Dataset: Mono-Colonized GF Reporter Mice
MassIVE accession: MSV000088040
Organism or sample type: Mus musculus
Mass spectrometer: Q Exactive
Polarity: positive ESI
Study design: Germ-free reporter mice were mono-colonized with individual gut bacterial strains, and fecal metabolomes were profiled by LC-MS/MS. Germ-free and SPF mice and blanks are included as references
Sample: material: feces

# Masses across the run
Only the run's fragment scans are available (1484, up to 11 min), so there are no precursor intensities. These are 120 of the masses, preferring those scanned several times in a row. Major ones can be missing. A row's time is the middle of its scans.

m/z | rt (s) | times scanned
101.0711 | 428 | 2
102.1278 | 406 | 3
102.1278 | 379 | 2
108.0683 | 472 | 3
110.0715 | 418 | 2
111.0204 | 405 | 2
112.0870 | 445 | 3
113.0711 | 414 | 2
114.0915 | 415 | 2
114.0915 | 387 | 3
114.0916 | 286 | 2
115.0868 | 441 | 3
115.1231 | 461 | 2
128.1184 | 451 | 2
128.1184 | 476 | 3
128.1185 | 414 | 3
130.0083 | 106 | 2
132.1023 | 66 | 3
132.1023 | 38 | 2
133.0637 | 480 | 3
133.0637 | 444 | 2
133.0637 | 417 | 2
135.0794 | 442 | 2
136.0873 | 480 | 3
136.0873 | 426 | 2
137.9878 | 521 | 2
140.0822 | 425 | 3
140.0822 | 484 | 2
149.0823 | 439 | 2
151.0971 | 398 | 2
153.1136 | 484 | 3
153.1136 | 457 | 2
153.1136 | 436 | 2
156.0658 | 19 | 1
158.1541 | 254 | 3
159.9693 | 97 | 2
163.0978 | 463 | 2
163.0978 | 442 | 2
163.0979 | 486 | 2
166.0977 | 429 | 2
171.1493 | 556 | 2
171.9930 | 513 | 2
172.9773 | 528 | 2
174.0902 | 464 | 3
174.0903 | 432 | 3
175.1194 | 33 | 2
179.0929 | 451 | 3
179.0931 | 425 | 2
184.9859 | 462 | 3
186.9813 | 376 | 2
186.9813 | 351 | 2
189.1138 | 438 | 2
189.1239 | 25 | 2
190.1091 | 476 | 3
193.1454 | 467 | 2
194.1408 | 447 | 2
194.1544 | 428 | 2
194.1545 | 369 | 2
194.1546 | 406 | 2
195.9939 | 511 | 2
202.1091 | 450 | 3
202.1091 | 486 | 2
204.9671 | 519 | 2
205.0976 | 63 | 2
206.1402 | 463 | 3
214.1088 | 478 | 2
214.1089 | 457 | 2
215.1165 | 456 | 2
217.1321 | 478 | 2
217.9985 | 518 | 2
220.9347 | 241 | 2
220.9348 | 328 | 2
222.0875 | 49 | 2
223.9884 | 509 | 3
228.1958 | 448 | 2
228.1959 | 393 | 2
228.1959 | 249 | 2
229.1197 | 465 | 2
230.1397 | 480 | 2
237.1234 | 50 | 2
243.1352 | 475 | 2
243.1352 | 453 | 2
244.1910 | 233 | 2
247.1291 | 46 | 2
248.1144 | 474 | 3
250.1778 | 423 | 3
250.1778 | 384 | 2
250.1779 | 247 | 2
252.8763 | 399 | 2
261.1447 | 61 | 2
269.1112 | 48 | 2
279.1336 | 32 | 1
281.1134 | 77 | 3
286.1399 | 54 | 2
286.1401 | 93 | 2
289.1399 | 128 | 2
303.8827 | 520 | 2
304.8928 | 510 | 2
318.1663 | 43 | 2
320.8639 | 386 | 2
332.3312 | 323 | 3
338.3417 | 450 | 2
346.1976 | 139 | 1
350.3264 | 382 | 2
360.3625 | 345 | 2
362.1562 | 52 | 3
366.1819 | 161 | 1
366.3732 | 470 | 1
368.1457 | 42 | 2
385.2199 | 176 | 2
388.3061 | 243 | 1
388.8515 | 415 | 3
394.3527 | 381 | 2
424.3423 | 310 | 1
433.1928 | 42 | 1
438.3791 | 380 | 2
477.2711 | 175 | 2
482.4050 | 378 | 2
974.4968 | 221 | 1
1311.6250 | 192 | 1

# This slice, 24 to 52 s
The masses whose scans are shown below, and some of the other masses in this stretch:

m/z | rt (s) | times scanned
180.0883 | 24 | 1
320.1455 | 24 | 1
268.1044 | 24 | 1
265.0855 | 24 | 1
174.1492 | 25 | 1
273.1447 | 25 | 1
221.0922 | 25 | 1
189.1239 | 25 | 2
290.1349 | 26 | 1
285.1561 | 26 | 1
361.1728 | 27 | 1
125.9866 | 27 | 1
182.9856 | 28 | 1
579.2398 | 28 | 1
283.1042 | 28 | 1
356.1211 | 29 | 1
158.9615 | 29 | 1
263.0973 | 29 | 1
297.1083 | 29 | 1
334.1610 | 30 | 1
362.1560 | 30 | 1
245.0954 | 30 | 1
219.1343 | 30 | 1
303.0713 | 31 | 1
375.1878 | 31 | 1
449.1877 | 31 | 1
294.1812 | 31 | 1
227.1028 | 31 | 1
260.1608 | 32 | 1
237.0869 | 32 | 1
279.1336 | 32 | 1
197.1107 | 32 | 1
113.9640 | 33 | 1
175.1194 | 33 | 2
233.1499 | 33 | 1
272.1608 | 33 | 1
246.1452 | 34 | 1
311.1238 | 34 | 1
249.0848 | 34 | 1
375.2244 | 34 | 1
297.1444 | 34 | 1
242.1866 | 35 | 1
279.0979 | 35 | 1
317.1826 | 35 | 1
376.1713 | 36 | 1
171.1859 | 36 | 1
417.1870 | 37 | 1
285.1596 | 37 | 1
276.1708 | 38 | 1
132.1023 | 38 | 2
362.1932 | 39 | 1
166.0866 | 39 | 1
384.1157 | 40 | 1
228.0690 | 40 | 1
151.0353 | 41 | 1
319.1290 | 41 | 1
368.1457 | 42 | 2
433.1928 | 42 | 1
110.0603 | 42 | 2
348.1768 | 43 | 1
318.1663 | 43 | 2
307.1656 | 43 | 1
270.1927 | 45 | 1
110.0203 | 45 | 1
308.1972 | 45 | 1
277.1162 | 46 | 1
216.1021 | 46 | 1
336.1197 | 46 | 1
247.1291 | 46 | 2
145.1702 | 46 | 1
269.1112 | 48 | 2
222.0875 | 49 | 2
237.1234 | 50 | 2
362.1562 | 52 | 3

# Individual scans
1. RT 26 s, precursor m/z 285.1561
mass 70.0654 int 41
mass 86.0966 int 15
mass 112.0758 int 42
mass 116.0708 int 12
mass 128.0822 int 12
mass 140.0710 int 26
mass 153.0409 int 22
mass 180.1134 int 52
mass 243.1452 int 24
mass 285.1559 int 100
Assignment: Likely formula C12H20N4O4 ([M+H]+, ion C12H21N4O4+). Estimated probability 0.83. Class: Carboxylic acids and derivatives.
Peak formulas, by exact mass:
70.0654 C4H8N+
86.0966 C5H12N+
112.0758 C6H10NO+
116.0708 C5H10NO2+
128.0822 C5H10N3O+
140.0710 C7H10NO2+
153.0409 C5H5N4O2+
180.1134 C9H14N3O+
243.1452 C10H19N4O3+ (loss of C2H2O)
285.1559 C12H21N4O4+ (precursor)

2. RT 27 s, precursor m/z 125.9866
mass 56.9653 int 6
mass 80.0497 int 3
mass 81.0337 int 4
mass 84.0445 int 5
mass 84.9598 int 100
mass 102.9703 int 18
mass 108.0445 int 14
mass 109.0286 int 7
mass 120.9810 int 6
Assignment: Probably not a sample metabolite as such: calcium adduct ion, CaC3H4NO2+. Estimated probability 0.65.

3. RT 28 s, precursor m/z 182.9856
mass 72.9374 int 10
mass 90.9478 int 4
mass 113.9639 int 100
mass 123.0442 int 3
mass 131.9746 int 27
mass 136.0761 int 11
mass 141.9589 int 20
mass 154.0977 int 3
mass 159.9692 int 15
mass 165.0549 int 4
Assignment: Likely inorganic or metal-containing ion. Estimated probability 0.80.

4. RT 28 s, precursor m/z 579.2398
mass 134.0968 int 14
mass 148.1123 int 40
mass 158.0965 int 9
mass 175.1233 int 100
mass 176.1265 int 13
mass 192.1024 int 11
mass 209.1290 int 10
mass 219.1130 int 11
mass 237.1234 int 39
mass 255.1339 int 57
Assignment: Likely formula C14H18N2O4 ([2M+Na]+, ion C28H36N4NaO8+). Another ion of the same compound would help confirm this. Estimated probability 0.71.
Peak formulas, by exact mass:
134.0968 C9H12N+
148.1123 C10H14N+
158.0965 C11H12N+
175.1233 C11H15N2+
192.1024 C11H14NO2+
209.1290 C11H17N2O2+
219.1130 C12H15N2O2+
237.1234 C12H17N2O3+
255.1339 C12H19N2O4+

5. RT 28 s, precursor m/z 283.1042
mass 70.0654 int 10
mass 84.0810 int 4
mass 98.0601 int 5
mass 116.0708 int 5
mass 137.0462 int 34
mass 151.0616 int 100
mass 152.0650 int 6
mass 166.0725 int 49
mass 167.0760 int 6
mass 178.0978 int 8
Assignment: Likely formula C11H14N4O5 ([M+H]+, ion C11H15N4O5+). Estimated probability 0.79.
Peak formulas, by exact mass:
70.0654 C4H8N+
84.0810 C5H10N+
98.0601 C5H8NO+
116.0708 C5H10NO2+
137.0462 C5H5N4O+
151.0616 C6H7N4O+
178.0978 C9H12N3O+

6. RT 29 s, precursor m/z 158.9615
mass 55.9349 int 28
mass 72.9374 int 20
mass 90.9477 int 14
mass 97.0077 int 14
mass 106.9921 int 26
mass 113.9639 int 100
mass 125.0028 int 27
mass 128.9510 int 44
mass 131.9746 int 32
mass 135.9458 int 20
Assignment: Likely salt cluster ion. Estimated probability 0.80.

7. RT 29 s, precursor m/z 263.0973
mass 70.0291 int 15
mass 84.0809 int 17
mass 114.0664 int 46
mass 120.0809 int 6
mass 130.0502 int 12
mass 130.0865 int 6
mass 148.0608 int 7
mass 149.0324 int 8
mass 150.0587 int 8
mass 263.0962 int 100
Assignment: Low-mass fragments fit 130.0502 C5H8NO3+, 120.0809 C8H10N+, 84.0809 C5H10N+, 70.0291 C3H4NO+.

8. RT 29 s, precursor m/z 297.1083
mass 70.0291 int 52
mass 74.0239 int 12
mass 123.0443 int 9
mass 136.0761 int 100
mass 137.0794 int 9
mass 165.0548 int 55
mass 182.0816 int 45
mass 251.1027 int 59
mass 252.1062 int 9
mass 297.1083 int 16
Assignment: [M+H]+ of C13H16N2O6; best candidate, uncertain: NC(CC(=O)NC(Cc1ccc(O)cc1)C(=O)O)C(=O)O. Estimated probability 0.62.
Ranked candidates for C13H16N2O6 [M+H]+:
NC(CC(=O)NC(Cc1ccc(O)cc1)C(=O)O)C(=O)O, p=0.62
Aspartyltyrosine, NC(CC(=O)O)C(=O)NC(Cc1ccc(O)cc1)C(=O)O, p=0.09
none of these, p=0.29
Peak formulas, by exact mass:
70.0291 C3H4NO+
74.0239 C2H4NO2+
123.0443 C7H7O2+
136.0761 C8H10NO+
165.0548 C9H9O3+
182.0816 C9H12NO3+
251.1027 C12H15N2O4+ (loss of CH2O2)
297.1083 C13H17N2O6+ (precursor)

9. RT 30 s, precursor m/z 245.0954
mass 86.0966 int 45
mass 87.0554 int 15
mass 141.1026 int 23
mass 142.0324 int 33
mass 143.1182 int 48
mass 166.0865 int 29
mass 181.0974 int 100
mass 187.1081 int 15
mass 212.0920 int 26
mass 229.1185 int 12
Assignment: Tentatively Cyclo(L-Pro-OMet), C[S+]([O-])CCC1NC(=O)C2CCCN2C1=O or a related isomer (C10H16N2O3S, [M+H]+). Estimated probability 0.58.
Peak formulas, by exact mass:
86.0966 C5H12N+
87.0554 C3H7N2O+
141.1026 C7H13N2O+
142.0324 C6H8NOS+
143.1182 C7H15N2O+
166.0865 C9H12NO2+ (loss of CH5NOS)
181.0974 C9H13N2O2+ (loss of CH4OS)
187.1081 C8H15N2O3+ (loss of C2H2S)

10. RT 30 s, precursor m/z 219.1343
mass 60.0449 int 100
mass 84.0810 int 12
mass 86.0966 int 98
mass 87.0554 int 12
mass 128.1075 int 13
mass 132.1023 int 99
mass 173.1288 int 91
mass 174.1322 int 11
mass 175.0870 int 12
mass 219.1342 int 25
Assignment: Putatively Serylleucine (C9H18N2O4, [M+H]+): CC(C)CC(NC(=O)C(N)CO)C(=O)O Ambiguous: Ser-Ile (CCC(C)C(NC(=O)C(N)CO)C(=O)O) fits too. Belongs to Organic acids and derivatives > Carboxylic acids and derivatives.
Peak formulas, by exact mass:
60.0449 C2H6NO+
84.0810 C5H10N+
86.0966 C5H12N+
87.0554 C3H7N2O+
128.1075 C7H14NO+ (loss of C2H5NO3)
132.1023 C6H14NO2+ (loss of C3H5NO2)
173.1288 C8H17N2O2+ (loss of CH2O2)
219.1342 C9H19N2O4+ (precursor)

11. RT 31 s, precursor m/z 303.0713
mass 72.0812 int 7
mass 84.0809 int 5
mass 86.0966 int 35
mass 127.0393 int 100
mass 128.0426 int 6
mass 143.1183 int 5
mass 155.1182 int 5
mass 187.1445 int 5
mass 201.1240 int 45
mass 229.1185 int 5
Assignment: Precursor loses C6H8O6 to 127.0393. Low-mass fragments fit 127.0393 C6H7O3+, 86.0966 C5H12N+, 72.0812 C4H10N+.

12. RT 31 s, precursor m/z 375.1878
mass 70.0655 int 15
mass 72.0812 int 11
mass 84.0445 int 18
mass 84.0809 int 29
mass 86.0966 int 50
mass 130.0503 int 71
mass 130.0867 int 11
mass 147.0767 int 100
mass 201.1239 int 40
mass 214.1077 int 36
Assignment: Tentatively Leu-Asp-Gln, CC(C)CC(N)C(=O)NC(CC(=O)O)C(=O)NC(CCC(N)=O)C(=O)O or a related isomer (C15H26N4O7, [M+H]+). Estimated probability 0.50.
Peak formulas, by exact mass:
70.0655 C4H8N+
72.0812 C4H10N+
84.0445 C4H6NO+
84.0809 C5H10N+
86.0966 C5H12N+
130.0503 C5H8NO3+
130.0867 C6H12NO2+
147.0767 C5H11N2O3+
201.1239 C9H17N2O3+
214.1077 C10H16NO4+

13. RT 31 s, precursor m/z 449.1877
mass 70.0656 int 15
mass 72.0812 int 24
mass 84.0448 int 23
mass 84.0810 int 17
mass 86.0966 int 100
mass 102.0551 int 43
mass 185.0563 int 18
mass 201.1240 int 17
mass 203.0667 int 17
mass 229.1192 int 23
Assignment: Likely formula C17H28N4O10 ([M+H]+, ion C17H29N4O10+). Estimated probability 0.89. Class: Polypeptides.
Peak formulas, by exact mass:
70.0656 C4H8N+
72.0812 C4H10N+
84.0448 C4H6NO+
84.0810 C5H10N+
86.0966 C5H12N+
102.0551 C4H8NO2+
185.0563 C7H9N2O4+
201.1240 C9H17N2O3+
203.0667 C7H11N2O5+
229.1192 C10H17N2O4+

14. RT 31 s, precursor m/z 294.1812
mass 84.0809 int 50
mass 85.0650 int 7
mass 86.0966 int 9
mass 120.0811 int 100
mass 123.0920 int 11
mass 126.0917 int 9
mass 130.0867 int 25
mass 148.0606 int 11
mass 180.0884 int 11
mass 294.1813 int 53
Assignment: Ion formula probably C15H24N3O3+. Estimated probability 0.66. Class: Carboxylic acids and derivatives.
Ranked candidates for C15H23N3O3 [M+H]+:
phenylalanyllysine, NCCCCC(NC(=O)C(N)Cc1ccccc1)C(=O)O, p=0.41
none of these, p=0.59
Peak formulas, by exact mass:
84.0809 C5H10N+
85.0650 C5H9O+
86.0966 C5H12N+
120.0811 C8H10N+
123.0920 C7H11N2+
126.0917 C7H12NO+
130.0867 C6H12NO2+
294.1813 C15H24N3O3+ (precursor)

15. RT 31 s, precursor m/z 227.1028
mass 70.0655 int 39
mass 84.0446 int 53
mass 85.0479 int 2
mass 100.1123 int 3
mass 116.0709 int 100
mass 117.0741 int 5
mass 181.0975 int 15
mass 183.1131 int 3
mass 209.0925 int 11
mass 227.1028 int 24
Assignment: Putatively PyroGlu-Pro (C10H14N2O4, [M+H]+): O=C1CCC(C(=O)N2CCCC2C(=O)O)N1. Class: Organic acids and derivatives > Carboxylic acids and derivatives.
Peak formulas, by exact mass:
70.0655 C4H8N+ pyrrolinium (proline/pyrrolidine immonium)
84.0446 C4H6NO+ from *C1CCC(=O)N1
116.0709 C5H10NO2+
181.0975 C9H13N2O2+ (loss of CH2O2)
183.1131 C9H15N2O2+ (loss of CO2)
209.0925 C10H13N2O3+ (loss of H2O)
227.1028 C10H15N2O4+ (precursor)

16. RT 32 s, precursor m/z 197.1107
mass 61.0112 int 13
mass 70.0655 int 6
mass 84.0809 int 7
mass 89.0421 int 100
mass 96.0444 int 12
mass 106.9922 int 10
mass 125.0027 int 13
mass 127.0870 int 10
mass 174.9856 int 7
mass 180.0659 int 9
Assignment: Ion formula probably C10H17N2S+. Estimated probability 0.55.
Peak formulas, by exact mass:
61.0112 C2H5S+
70.0655 C4H8N+
84.0809 C5H10N+
89.0421 C4H9S+

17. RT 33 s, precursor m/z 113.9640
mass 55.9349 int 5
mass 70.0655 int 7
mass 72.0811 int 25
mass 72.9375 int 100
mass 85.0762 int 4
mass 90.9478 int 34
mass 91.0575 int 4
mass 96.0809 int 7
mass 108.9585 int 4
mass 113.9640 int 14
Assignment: Probably not a sample metabolite as such: iron adduct ion, FeC2H4NO+. A better scan would help confirm this. Estimated probability 0.95.

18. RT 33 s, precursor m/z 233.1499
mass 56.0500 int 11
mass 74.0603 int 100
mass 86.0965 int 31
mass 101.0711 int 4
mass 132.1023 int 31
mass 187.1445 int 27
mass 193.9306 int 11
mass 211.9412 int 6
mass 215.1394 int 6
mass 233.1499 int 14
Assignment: Likely formula C10H20N2O4 ([M+H]+, ion C10H21N2O4+). Estimated probability 0.97. Class: Carboxylic acids and derivatives.
Peak formulas, by exact mass:
56.0500 C3H6N+
74.0603 C3H8NO+
86.0965 C5H12N+
101.0711 C4H9N2O+
132.1023 C6H14NO2+
187.1445 C9H19N2O2+ (loss of CH2O2)
215.1394 C10H19N2O3+ (loss of H2O)
233.1499 C10H21N2O4+ (precursor)

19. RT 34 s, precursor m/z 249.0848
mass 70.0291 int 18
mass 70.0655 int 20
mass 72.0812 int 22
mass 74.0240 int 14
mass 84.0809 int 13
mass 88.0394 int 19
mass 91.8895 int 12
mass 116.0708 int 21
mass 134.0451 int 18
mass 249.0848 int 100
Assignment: Appears at about the same time as scan 15, and the two masses fit one molecule, C10H14N2O4, as [M+H]+ there and [M+Na]+ here. That would make the ion C10H14N2NaO4+.
Peak formulas, by exact mass:
70.0291 C3H4NO+
70.0655 C4H8N+
72.0812 C4H10N+
74.0240 C2H4NO2+
84.0809 C5H10N+
88.0394 C3H6NO2+
116.0708 C5H10NO2+
134.0451 C4H8NO4+
249.0848 C10H14N2NaO4+ (precursor)

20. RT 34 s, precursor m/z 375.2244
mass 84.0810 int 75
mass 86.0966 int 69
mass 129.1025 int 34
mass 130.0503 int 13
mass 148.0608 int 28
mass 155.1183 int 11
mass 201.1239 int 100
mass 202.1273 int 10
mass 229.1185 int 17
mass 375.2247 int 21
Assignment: Tentatively Lys-Ile-Asp, CCC(C)C(NC(=O)C(N)CCCCN)C(=O)NC(CC(=O)O)C(=O)O or a related isomer (C16H30N4O6, [M+H]+). Estimated probability 0.52.
Peak formulas, by exact mass:
84.0810 C5H10N+
86.0966 C5H12N+
129.1025 C6H13N2O+
130.0503 C5H8NO3+
148.0608 C5H10NO4+
155.1183 C8H15N2O+
201.1239 C9H17N2O3+
229.1185 C10H17N2O4+
375.2247 C16H31N4O6+ (precursor)

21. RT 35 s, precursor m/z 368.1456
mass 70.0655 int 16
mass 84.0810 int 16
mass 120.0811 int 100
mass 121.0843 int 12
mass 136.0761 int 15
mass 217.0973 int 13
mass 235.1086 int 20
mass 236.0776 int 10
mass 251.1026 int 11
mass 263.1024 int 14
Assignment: Likely Phe-Asp-Ser, NC(Cc1ccccc1)C(=O)NC(CC(=O)O)C(=O)NC(CO)C(=O)O or a close isomer (C16H21N3O7, [M+H]+). Estimated probability 0.73. Class: Polypeptides.
Peak formulas, by exact mass:
70.0655 C4H8N+
84.0810 C5H10N+
120.0811 C8H10N+
136.0761 C8H10NO+
217.0973 C12H13N2O2+
235.1086 C12H15N2O3+
236.0776 C8H14NO7+
251.1026 C12H15N2O4+
263.1024 C13H15N2O4+

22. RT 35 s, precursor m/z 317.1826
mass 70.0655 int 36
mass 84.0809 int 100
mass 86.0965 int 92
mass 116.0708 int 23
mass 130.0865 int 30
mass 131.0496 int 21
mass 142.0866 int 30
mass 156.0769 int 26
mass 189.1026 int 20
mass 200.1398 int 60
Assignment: Likely formula C13H24N4O5 ([M+H]+, ion C13H25N4O5+). A better scan would help confirm this. Estimated probability 0.72.
Peak formulas, by exact mass:
70.0655 C4H8N+
84.0809 C5H10N+
86.0965 C5H12N+
116.0708 C5H10NO2+
130.0865 C6H12NO2+
131.0496 C9H7O+
142.0866 C7H12NO2+
156.0769 C6H10N3O2+
189.1026 C11H13N2O+
200.1398 C9H18N3O2+

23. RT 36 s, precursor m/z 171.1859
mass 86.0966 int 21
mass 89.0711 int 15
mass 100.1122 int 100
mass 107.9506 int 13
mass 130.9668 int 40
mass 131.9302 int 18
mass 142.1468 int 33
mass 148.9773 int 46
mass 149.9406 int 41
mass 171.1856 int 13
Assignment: Likely formula C10H22N2 ([M+H]+, ion C10H23N2+). Some main peaks are unassigned, so the spectrum may be mixed.

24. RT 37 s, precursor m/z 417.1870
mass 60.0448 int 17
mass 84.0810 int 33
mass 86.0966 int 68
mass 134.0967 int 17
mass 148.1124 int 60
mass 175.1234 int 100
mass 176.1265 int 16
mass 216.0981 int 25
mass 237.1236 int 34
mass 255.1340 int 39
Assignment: Precursor loses C6H10O5 to 255.1340, C6H12O6 to 237.1236. Low-mass fragments fit 148.1124 C10H14N+, 134.0967 C9H12N+, 86.0966 C5H12N+, 84.0810 C5H10N+, 60.0448 C2H6NO+.

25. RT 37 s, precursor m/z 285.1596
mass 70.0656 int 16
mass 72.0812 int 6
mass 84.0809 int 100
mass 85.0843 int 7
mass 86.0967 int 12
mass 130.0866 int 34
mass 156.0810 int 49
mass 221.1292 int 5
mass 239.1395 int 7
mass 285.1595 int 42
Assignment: Ranked ion formulas (unconfirmed): C17H21N2O2+ 0.70. The first would be C17H20N2O2 as [M+H]+. If C17H21N2O2+: fragment formulas: 221.1292 C12H17N2O2+, 156.0810 C11H10N+, 130.0866 C6H12NO2+, 86.0967 C5H12N+, 84.0809 C5H10N+, 72.0812 C4H10N+, 70.0656 C4H8N+.

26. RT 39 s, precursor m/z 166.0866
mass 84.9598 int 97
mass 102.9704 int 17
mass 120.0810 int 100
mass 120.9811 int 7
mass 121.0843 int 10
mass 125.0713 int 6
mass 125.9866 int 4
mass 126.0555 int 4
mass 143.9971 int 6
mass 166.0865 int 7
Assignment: Likely Phenylalanine, NC(Cc1ccccc1)C(=O)O (C9H11NO2, [M+H]+). Some main peaks are unassigned, so the spectrum may be mixed.

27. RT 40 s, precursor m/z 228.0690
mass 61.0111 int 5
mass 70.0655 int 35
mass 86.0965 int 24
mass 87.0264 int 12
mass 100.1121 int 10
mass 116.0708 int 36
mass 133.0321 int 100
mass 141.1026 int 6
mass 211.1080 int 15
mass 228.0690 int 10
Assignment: Ion formula probably C10H14NO3S+. Another ion of the same compound would help confirm this. Estimated probability 0.75.
Peak formulas, by exact mass:
61.0111 C2H5S+
70.0655 C4H8N+
87.0264 C4H7S+
116.0708 C5H10NO2+
133.0321 C5H9O2S+ (loss of C5H5NO)
228.0690 C10H14NO3S+ (precursor)

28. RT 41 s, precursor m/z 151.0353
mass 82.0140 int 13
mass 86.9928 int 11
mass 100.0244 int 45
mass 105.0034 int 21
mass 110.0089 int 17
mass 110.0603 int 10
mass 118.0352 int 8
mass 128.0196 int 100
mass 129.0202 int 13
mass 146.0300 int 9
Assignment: Probably not a sample metabolite as such: magnesium adduct ion, MgC5H7N2O2+. Estimated probability 0.79.

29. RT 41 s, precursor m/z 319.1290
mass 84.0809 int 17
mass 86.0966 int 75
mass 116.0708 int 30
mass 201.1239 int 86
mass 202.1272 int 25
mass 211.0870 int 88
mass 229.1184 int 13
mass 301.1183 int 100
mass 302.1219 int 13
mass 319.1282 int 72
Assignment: Likely formula C16H18N2O5 ([M+H]+, ion C16H19N2O5+). A better scan would help confirm this. Estimated probability 0.75.
Ranked candidates for C16H18N2O5 [M+H]+:
1-(9H-pyrido[3,4-b]indol-1-yl)pentane-1,2,3,4,5-pentol, OCC(O)C(O)C(O)C(O)c1nccc2c1[nH]c1ccccc12 (in silico), p=0.08
OCc1cc2c([nH]c3ccccc32)c(C(O)C(O)C(O)CO)n1, p=0.04
1-(1H-perimidin-2-yl)pentane-1,2,3,4,5-pentol, OCC(O)C(O)C(O)C(O)C1=Nc2cccc3cccc(c23)N1, p=0.03
none of these, p=0.85
Peak formulas, by exact mass:
84.0809 C5H10N+
86.0966 C5H12N+
116.0708 C5H10NO2+
211.0870 C13H11N2O+
301.1183 C16H17N2O4+ (loss of H2O)
319.1282 C16H19N2O5+ (precursor)

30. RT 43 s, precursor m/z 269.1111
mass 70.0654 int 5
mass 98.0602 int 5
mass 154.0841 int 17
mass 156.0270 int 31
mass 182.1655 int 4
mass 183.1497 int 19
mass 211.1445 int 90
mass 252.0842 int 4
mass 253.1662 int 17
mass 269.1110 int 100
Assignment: Likely formula C10H18N2O5 ([M+Na]+, ion C10H18N2NaO5+).

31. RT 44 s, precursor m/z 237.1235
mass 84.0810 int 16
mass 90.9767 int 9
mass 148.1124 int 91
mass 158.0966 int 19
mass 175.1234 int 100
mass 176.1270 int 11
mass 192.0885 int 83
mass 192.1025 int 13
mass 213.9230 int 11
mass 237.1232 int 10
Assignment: Ion formula probably C12H17N2O3+. Estimated probability 0.78.
Ranked candidates for C12H18N2O4 [M+H-H2O]+:
pyrraline, NC(CCCCn1c(C=O)ccc1CO)C(=O)O, p=0.23
none of these, p=0.77
Peak formulas, by exact mass:
84.0810 C5H10N+
148.1124 C10H14N+ (loss of C2H3NO3)
158.0966 C11H12N+ (loss of CH5NO3)
175.1234 C11H15N2+ (loss of CH2O3)
192.1025 C11H14NO2+ (loss of CH3NO)
237.1232 C12H17N2O3+ (precursor)

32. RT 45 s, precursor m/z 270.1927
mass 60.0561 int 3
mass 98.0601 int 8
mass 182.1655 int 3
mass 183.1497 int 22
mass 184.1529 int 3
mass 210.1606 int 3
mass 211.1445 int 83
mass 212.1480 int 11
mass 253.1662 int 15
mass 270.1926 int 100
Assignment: Tentatively cyclo(L-Leu-Arg), CC(C)CC1NC(=O)C(CCCNC(=N)N)NC1=O or a related isomer (C12H23N5O2, [M+H]+). Estimated probability 0.51. Class: Carboxylic acids and derivatives.
Ranked candidates for C12H23N5O2 [M+H]+:
cyclo(L-Leu-Arg), CC(C)CC1NC(=O)C(CCCNC(=N)N)NC1=O, p=0.36
CCC(C)C1NC(=O)C(CCCNC(=N)N)NC1=O (in silico), p=0.08
none of these, p=0.56
Peak formulas, by exact mass:
98.0601 C5H8NO+
183.1497 C10H19N2O+ (loss of C2H5N3O)
211.1445 C11H19N2O2+ (loss of CH5N3)
253.1662 C12H21N4O2+ (loss of NH3)
270.1926 C12H24N5O2+ (precursor)

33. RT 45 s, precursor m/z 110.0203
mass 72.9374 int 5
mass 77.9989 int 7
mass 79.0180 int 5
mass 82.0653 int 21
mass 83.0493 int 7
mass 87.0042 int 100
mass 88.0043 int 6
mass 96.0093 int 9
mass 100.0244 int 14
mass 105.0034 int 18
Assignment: Likely inorganic or metal-containing ion. Estimated probability 0.91.

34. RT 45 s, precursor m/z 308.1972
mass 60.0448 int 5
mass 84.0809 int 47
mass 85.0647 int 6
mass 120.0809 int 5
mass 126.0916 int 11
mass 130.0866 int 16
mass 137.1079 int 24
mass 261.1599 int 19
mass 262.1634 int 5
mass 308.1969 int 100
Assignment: Ion formula probably C16H26N3O3+. Estimated probability 0.77.
Peak formulas, by exact mass:
60.0448 C2H6NO+
84.0809 C5H10N+
85.0647 C5H9O+
120.0809 C8H10N+
126.0916 C7H12NO+
130.0866 C6H12NO2+
137.1079 C8H13N2+
261.1599 C15H21N2O2+ (loss of CH5NO)
308.1969 C16H26N3O3+ (precursor)

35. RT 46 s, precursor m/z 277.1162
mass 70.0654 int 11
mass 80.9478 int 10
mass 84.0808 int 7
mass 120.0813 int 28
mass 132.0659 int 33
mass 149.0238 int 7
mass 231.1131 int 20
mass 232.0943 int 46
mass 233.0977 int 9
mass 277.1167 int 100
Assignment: Ion formula probably C12H18N2NaO4+. A better scan would help confirm this. Estimated probability 0.85.
Peak formulas, by exact mass:
70.0654 C4H8N+
84.0808 C5H10N+
120.0813 C8H10N+
132.0659 C5H10NO3+
149.0238 C8H5O3+
232.0943 C11H15NNaO3+ (loss of CH3NO)
277.1167 C12H18N2NaO4+ (precursor)

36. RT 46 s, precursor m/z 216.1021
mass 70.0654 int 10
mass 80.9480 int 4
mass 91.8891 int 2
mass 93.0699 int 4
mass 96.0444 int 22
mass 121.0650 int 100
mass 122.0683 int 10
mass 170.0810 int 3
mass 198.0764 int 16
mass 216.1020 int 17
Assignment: Likely formula C13H13NO2 ([M+H]+, ion C13H14NO2+). Estimated probability 0.76.
Ranked candidates for C13H14NO2 [M]+:
Oc1ccc(CC[n+]2cccc(O)c2)cc1 (in silico), p=0.19
none of these, p=0.81
Peak formulas, by exact mass:
70.0654 C4H8N+
96.0444 C5H6NO+
121.0650 C8H9O+ (loss of C5H5NO)
216.1020 C13H14NO2+ (precursor)

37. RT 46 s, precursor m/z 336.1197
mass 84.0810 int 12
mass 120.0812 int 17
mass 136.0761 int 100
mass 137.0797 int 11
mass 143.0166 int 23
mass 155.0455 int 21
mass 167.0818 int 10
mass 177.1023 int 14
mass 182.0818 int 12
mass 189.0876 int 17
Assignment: Ion formula probably C15H18N3O6+. Estimated probability 0.66.
Ranked candidates for C15H19N3O7 [M+H-H2O]+:
Asp-Gly-Tyr, NC(CC(=O)O)C(=O)NCC(=O)NC(Cc1ccc(O)cc1)C(=O)O, p=0.11
none of these, p=0.89
Peak formulas, by exact mass:
84.0810 C5H10N+
120.0812 C8H10N+
136.0761 C8H10NO+
155.0455 C6H7N2O3+
167.0818 C8H11N2O2+
177.1023 C10H13N2O+
182.0818 C9H12NO3+
189.0876 C7H13N2O4+

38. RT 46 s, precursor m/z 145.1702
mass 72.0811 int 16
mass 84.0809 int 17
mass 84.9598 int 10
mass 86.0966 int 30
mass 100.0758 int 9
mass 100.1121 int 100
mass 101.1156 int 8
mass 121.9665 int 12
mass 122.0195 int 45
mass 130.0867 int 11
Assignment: Likely formula C8H20N2 ([M+H]+, ion C8H21N2+). Estimated probability 0.90. Class: Organonitrogen compounds.
Peak formulas, by exact mass:
72.0811 C4H10N+ (loss of C4H11N)
86.0966 C5H12N+ (loss of C3H9N)
100.1121 C6H14N+ (loss of C2H7N)

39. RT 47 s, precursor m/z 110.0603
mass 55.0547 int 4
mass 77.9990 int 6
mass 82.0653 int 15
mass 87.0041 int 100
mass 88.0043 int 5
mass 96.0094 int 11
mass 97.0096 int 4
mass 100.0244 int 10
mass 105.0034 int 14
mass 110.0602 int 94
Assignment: Ion formula probably C6H8NO+. The call may need more than this one scan. Some main peaks are unassigned, so the spectrum may be mixed.

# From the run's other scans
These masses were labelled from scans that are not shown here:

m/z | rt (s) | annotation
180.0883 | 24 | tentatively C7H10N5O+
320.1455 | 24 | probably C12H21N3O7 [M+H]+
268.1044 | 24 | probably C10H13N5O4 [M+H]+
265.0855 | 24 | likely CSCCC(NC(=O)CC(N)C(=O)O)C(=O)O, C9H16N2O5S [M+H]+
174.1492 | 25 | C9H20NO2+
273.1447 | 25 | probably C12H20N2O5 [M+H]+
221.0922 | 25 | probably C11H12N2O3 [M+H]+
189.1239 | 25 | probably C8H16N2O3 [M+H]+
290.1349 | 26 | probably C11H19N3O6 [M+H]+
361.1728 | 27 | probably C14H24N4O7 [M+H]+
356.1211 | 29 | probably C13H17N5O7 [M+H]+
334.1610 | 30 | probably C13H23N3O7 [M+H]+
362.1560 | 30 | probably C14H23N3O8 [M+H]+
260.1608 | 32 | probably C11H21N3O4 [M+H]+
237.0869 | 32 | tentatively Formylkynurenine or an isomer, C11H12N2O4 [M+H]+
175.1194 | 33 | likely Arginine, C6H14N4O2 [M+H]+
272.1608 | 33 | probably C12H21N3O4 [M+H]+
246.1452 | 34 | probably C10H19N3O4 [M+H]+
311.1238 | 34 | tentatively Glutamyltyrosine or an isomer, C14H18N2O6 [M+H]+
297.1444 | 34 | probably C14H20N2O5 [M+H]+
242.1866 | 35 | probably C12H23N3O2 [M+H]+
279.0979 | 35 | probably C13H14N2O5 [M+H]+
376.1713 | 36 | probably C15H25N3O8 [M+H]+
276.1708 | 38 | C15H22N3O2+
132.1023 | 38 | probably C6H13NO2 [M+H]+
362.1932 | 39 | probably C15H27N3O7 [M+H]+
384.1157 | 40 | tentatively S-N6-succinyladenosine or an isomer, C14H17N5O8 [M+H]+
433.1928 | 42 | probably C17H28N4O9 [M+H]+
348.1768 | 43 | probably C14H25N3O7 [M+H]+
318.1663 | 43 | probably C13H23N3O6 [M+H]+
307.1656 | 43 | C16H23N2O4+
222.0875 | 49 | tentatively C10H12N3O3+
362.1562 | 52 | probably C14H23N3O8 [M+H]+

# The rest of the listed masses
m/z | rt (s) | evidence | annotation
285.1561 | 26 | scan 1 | probably C12H20N4O4 [M+H]+
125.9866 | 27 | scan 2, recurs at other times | probably a calcium adduct ion (perhaps background, or a peak's tail)
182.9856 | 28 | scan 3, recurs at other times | probably an inorganic or metal-containing ion (perhaps background, or a peak's tail)
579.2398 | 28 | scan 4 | probably C14H18N2O4 [2M+Na]+
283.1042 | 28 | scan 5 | probably C11H14N4O5 [M+H]+
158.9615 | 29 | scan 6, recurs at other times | probably a salt cluster ion (perhaps background, or a peak's tail)
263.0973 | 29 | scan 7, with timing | probably [M+2Na-H]+ of the molecule that gives 219.1343 (putatively Serylleucine or an isomer)
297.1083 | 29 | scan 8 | tentatively NC(CC(=O)NC(Cc1ccc(O)cc1)C(=O)O)C(=O)O, C13H16N2O6 [M+H]+
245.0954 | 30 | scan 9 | tentatively Cyclo(L-Pro-OMet) or an isomer, C10H16N2O3S [M+H]+
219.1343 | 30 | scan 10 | putatively Serylleucine or an isomer, C9H18N2O4 [M+H]+
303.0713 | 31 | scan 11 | unlabelled
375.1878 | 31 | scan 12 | tentatively Leu-Asp-Gln or an isomer, C15H26N4O7 [M+H]+
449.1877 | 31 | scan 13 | probably C17H28N4O10 [M+H]+
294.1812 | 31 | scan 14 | tentatively C15H24N3O3+
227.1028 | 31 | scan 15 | putatively PyroGlu-Pro, C10H14N2O4 [M+H]+
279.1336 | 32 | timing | probably [M+H-H2O]+ of the molecule that gives 297.1444 (C14H20N2O5)
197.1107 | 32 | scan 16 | tentatively C10H17N2S+
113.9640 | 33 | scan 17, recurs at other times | probably an iron adduct ion (perhaps background, or a peak's tail)
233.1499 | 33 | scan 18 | probably C10H20N2O4 [M+H]+
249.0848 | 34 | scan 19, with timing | probably [M+Na]+ of the molecule that gives 227.1028 (putatively PyroGlu-Pro)
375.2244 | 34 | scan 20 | tentatively Lys-Ile-Asp or an isomer, C16H30N4O6 [M+H]+
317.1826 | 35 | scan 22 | probably C13H24N4O5 [M+H]+
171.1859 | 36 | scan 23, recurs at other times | probably C10H22N2 [M+H]+ (the spectrum may be mixed) (perhaps background, or a peak's tail)
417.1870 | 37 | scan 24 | unlabelled
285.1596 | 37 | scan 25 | unlabelled
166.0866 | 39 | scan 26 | likely Phenylalanine, C9H11NO2 [M+H]+ (the spectrum may be mixed)
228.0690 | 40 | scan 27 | tentatively C10H14NO3S+
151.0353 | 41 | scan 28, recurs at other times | probably a magnesium adduct ion (perhaps background, or a peak's tail)
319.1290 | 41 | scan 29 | probably C16H18N2O5 [M+H]+
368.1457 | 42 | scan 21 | likely Phe-Asp-Ser or an isomer, C16H21N3O7 [M+H]+
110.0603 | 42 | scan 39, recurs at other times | tentatively C6H8NO+ (the spectrum may be mixed) (perhaps background, or a peak's tail)
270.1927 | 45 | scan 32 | tentatively cyclo(L-Leu-Arg) or an isomer, C12H23N5O2 [M+H]+
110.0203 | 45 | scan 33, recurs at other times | probably an inorganic or metal-containing ion (perhaps background, or a peak's tail)
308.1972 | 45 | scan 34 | tentatively C16H26N3O3+
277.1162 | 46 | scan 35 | tentatively C12H18N2NaO4+
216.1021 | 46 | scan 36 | probably C13H13NO2 [M+H]+
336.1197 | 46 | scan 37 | tentatively C15H18N3O6+
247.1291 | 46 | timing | probably [M+H]+ of the molecule that gives 269.1112 (C10H18N2O5)
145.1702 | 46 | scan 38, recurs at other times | probably C8H20N2 [M+H]+ (perhaps background, or a peak's tail)
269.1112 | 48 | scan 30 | probably C10H18N2O5 [M+Na]+
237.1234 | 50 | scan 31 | tentatively C12H17N2O3+

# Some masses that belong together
- At 30 s, 2 masses probably come from one molecule, putatively Serylleucine or an isomer (C9H18N2O4): 219.1343 [M+H]+ and 263.0973 [M+2Na-H]+.
- At 31 s, 2 masses probably come from one molecule, putatively PyroGlu-Pro (C10H14N2O4): 227.1028 [M+H]+ and 249.0848 [M+Na]+.
- At 34 s, 2 masses probably come from one molecule, C14H20N2O5: 297.1444 [M+H]+ and 279.1336 [M+H-H2O]+.
- At 48 s, 2 masses probably come from one molecule, C10H18N2O5: 269.1112 [M+Na]+ and 247.1291 [M+H]+.